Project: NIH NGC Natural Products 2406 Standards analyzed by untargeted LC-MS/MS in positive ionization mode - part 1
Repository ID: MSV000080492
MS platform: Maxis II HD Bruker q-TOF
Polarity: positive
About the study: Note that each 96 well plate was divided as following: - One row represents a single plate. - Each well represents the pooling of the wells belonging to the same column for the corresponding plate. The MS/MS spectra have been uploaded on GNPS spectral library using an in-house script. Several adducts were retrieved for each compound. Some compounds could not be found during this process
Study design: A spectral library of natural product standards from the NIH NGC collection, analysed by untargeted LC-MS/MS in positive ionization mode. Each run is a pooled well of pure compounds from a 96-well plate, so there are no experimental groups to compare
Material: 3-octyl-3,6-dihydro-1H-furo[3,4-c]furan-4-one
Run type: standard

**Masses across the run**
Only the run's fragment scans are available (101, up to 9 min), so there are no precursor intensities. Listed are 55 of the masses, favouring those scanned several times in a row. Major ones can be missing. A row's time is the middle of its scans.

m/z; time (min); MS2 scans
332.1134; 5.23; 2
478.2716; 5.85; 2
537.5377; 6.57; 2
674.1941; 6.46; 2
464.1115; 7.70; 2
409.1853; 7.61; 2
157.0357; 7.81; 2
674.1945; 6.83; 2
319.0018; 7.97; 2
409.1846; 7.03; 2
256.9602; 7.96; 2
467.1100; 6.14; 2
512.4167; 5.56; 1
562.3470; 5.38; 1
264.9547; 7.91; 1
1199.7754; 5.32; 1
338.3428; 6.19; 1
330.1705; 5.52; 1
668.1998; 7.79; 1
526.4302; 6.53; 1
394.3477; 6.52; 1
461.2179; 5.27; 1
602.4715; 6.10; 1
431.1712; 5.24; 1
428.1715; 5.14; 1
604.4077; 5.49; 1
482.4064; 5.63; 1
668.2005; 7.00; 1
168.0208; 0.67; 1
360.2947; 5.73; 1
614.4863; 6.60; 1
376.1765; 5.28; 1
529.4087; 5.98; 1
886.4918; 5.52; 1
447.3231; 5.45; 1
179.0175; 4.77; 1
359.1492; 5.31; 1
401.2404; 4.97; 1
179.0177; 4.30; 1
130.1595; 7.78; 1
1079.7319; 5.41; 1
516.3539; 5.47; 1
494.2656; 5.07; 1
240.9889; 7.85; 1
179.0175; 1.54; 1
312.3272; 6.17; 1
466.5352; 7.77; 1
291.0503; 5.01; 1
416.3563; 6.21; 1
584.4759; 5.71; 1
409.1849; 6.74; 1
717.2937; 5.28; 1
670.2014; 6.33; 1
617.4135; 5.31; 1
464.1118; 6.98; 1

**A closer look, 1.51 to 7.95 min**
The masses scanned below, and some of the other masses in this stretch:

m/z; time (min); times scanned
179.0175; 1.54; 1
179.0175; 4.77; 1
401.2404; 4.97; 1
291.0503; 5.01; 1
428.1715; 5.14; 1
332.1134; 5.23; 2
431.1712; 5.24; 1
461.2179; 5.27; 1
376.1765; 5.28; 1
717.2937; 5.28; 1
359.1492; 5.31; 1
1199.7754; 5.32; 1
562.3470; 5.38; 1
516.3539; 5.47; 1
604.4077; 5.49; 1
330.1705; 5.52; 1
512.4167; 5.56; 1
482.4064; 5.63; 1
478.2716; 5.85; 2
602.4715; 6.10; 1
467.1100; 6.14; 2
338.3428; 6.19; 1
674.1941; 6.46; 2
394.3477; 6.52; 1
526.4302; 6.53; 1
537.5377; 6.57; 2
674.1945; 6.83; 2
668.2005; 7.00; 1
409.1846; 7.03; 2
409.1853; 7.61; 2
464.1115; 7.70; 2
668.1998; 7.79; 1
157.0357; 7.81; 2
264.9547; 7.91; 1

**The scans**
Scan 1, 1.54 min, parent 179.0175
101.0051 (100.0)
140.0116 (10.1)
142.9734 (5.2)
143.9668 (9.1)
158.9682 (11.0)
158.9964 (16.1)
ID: Ion formula probably C4H12NaO2S2+. This scan alone may not settle the call.

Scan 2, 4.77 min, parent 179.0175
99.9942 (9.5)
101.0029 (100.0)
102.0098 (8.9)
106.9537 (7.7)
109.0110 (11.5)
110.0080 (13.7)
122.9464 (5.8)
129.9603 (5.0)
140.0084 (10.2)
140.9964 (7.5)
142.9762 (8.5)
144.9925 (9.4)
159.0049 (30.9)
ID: Ion formula probably C4H12NaO2S2+. This ion alone may not settle the call.

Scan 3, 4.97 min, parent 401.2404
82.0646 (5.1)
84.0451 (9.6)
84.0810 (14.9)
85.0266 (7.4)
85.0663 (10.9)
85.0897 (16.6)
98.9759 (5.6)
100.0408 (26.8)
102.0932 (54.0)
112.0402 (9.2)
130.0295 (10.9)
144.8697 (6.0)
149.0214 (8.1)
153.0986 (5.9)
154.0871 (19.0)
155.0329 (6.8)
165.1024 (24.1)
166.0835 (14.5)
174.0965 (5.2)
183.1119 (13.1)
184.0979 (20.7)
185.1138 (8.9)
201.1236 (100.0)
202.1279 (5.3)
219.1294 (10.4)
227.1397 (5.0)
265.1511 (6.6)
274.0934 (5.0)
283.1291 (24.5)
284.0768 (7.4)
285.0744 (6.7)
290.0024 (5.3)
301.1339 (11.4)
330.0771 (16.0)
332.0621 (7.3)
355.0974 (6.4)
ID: Ion formula probably C18H33N4O6+.

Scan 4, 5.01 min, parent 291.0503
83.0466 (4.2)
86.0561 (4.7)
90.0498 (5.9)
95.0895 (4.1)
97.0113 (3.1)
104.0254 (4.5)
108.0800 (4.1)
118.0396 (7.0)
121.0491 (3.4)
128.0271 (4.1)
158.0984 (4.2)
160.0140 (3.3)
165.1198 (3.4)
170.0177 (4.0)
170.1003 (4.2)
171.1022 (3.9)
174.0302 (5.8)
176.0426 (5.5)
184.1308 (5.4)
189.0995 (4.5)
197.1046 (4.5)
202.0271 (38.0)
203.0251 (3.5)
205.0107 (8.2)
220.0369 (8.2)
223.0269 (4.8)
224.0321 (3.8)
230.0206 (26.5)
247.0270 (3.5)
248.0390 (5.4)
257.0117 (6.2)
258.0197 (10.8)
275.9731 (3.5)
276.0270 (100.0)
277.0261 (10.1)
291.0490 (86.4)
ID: Ion formula probably C14H11O7+.
Candidates for C14H10O7 [M+H]+, with the chance of each: COc1c(O)cc2oc3cc(O)cc(O)c3c(=O)c2c1O, p=15% | 1,3,7,8-tetrahydroxy-2-methoxyxanthen-9-one, COc1c(O)cc2oc3ccc(O)c(O)c3c(=O)c2c1O, p=5% | other, p=80%

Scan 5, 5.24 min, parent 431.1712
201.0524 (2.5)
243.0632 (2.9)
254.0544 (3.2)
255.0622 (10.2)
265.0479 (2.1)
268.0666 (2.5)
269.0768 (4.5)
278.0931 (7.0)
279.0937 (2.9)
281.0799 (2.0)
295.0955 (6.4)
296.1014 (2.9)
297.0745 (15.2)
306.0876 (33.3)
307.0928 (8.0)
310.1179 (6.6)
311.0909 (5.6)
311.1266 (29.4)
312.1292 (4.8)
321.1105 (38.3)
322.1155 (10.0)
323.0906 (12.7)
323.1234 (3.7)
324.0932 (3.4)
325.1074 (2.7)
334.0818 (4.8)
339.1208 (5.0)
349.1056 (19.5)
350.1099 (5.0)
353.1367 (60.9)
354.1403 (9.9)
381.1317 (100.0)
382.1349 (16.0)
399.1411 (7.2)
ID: Ion formula probably C23H27O8+.

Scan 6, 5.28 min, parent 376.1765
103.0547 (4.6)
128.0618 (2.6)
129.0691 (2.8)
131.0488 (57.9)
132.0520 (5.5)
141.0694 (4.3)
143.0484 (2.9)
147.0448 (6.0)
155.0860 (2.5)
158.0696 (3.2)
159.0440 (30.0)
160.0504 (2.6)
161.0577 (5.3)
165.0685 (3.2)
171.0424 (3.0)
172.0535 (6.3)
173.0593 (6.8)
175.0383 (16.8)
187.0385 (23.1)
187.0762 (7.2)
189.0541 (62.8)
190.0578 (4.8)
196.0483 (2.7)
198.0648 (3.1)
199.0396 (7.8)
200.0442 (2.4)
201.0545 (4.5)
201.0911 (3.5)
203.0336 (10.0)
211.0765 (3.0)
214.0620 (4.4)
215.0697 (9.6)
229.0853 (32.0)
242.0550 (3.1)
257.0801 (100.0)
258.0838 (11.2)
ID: [M+NH4]+ of C20H22O6; a weak lead is C=C1COC(c2c(OC)ccc3ccc(=O)oc23)C1OC(=O)CC(C)C or something close to it.
Candidates for C20H22O6 [M+NH4]+, with the chance of each: C=C1COC(c2c(OC)ccc3ccc(=O)oc23)C1OC(=O)CC(C)C, p=32% | COc1ccc2ccc(=O)oc2c1C(C(=O)OC(=O)CC(C)C)=C(C)C, p=6% | other, p=62%

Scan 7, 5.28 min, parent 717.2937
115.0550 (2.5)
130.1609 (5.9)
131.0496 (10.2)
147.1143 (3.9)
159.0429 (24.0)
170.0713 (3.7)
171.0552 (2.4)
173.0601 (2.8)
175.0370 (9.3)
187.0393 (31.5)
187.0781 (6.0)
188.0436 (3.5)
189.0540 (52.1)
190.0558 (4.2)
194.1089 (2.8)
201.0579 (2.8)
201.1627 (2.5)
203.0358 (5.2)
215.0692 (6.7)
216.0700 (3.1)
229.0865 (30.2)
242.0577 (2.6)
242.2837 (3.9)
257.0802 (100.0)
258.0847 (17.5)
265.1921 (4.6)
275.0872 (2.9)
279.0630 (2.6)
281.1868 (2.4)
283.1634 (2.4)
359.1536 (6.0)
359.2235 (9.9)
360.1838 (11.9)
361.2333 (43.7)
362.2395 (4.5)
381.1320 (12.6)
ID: Elutes with scan 6, and the two masses fit one molecule, C20H22O6, as [M+NH4]+ there and [2M+H]+ here. So this ion is probably C40H45O12+.

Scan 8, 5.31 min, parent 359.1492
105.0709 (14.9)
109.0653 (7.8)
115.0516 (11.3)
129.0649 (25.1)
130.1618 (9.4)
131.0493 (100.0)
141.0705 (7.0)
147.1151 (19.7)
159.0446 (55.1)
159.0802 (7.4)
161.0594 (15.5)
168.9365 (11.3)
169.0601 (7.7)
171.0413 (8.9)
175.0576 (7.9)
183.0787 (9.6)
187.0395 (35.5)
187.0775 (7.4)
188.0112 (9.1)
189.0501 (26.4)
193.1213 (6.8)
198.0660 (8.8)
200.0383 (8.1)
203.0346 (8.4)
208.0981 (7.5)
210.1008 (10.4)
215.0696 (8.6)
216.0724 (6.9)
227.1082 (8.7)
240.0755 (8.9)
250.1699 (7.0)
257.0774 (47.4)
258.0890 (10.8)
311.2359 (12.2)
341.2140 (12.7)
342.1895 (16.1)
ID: Appears at about the same time as scan 6, and the two masses fit one molecule, C20H22O6, as [M+NH4]+ there and [M+H]+ here. That would make the ion C20H23O6+.
Candidates for C20H22O6 [M+H]+, with the chance of each: C=C1COC(c2c(OC)ccc3ccc(=O)oc23)C1OC(=O)CC(C)C, p=15% | Micromarin A, C=C(COC(=O)CC(C)C)C1OC1c1c(OC)ccc2ccc(=O)oc12, p=13% | other, p=72%

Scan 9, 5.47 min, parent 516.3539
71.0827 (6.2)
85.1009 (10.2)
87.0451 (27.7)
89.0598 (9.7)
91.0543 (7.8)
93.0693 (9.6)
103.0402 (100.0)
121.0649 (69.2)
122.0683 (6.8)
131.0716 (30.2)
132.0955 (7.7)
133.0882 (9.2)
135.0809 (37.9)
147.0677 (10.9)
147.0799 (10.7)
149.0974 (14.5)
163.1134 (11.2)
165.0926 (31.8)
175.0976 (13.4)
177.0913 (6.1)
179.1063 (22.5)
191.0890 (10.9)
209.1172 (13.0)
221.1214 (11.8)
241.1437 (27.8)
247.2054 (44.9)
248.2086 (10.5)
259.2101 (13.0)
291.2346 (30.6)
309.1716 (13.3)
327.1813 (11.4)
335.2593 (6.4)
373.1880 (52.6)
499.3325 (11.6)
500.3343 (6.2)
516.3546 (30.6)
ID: [M+NH4]+ of C27H46O8; best candidate, uncertain: CCCCCCCCCc1ccc(OCCOCCOCCOCCOCCOCC(=O)O)cc1.
Candidates for C27H46O8 [M+NH4]+, with the chance of each: CCCCCCCCCc1ccc(OCCOCCOCCOCCOCCOCC(=O)O)cc1, p=63% | CCC(C)CCC(CC)c1ccc(OCCOCCOCCOCCOCCOCC(=O)O)cc1, p=4% | other, p=33%

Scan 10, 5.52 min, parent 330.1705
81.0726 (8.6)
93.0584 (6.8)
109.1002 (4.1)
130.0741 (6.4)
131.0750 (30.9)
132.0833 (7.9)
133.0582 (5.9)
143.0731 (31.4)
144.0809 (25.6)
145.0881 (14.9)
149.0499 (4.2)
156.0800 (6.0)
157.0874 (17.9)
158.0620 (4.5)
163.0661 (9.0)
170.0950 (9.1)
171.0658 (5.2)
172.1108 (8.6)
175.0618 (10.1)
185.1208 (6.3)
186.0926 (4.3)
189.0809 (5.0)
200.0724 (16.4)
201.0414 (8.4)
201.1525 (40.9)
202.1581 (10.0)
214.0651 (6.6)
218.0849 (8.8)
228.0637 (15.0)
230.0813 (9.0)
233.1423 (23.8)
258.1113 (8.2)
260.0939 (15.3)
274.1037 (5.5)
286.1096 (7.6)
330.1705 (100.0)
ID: Ion formula probably C19H24NO4+.
Candidates for C19H23NO4 [M+H]+, with the chance of each: Cc1ccc2c(c1)CC1(CN2C)C(=O)OC2(CCCCC2)OC1=O, p=14% | CC1CCN2c3ccccc3CC3(C(=O)OC(C)(C)OC3=O)C2C1, p=3% | other, p=83%

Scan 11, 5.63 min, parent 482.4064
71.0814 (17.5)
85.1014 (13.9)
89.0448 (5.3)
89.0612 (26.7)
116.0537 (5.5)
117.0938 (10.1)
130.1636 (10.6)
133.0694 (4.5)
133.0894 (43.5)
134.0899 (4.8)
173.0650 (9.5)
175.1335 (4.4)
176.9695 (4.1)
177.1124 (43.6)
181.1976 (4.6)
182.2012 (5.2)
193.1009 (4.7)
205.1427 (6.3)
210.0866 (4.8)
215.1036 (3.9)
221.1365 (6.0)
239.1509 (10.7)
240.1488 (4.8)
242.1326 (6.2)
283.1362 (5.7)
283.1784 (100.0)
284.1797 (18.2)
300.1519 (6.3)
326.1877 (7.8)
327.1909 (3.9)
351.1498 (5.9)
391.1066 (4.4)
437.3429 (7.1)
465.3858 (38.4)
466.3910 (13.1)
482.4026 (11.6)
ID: Ion formula probably C25H56NO7+. This spectrum alone may not be enough to confirm it.

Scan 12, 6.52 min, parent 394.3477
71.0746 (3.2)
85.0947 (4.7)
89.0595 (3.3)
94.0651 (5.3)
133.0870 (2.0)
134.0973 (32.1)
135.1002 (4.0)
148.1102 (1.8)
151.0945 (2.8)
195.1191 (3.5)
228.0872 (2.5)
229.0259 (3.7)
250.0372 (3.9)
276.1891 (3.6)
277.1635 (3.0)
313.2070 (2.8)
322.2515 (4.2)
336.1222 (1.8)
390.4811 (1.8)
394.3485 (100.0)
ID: [M+H]+ of C28H43N, probably DODPA, CC(C)(C)CC(C)(C)c1ccc(Nc2ccc(C(C)(C)CC(C)(C)C)cc2)cc1.
Candidates for C28H43N [M+H]+, with the chance of each: DODPA, CC(C)(C)CC(C)(C)c1ccc(Nc2ccc(C(C)(C)CC(C)(C)C)cc2)cc1, p=77% | other, p=23%

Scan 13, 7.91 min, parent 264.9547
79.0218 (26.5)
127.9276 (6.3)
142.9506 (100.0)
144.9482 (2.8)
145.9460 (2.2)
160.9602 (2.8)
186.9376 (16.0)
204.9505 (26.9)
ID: Likely inorganic or metal-containing ion.

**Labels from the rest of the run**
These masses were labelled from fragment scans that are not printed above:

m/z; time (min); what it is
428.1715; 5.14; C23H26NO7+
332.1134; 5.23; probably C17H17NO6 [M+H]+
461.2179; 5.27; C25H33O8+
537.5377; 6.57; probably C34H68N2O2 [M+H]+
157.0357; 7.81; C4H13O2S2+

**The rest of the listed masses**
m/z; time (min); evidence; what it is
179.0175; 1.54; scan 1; tentatively C4H12NaO2S2+
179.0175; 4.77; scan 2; tentatively C4H12NaO2S2+
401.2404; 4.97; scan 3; tentatively C18H33N4O6+
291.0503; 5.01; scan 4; tentatively C14H11O7+
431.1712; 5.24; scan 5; tentatively C23H27O8+
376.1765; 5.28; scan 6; tentatively C=C1COC(c2c(OC)ccc3ccc(=O)oc23)C1OC(=O)CC(C)C or an isomer, C20H22O6 [M+NH4]+
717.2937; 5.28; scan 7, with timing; probably [2M+H]+ of the molecule that gives 376.1765 (C20H22O6)
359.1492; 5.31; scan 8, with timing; probably [M+H]+ of the molecule that gives 376.1765 (C20H22O6)
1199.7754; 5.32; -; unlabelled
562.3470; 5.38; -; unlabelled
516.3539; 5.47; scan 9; tentatively CCCCCCCCCc1ccc(OCCOCCOCCOCCOCCOCC(=O)O)cc1, C27H46O8 [M+NH4]+, usually a lab contaminant
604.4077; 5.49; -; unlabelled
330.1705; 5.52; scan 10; tentatively C19H24NO4+
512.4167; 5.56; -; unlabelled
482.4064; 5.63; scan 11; tentatively C25H56NO7+
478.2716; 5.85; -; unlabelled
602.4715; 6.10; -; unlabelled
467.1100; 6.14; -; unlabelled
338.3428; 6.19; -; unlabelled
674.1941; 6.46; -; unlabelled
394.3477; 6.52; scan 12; likely DODPA, C28H43N [M+H]+, usually a lab contaminant
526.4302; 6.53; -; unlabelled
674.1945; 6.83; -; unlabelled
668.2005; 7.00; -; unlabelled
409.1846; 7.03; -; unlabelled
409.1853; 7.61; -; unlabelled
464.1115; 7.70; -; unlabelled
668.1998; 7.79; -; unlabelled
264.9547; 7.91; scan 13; probably an inorganic or metal-containing ion

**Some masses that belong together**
- At 5.28 min, 3 masses probably come from one molecule, tentatively C=C1COC(c2c(OC)ccc3ccc(=O)oc23)C1OC(=O)CC(C)C or an isomer (C20H22O6): 376.1765 [M+NH4]+, 359.1492 [M+H]+ and 717.2937 [2M+H]+.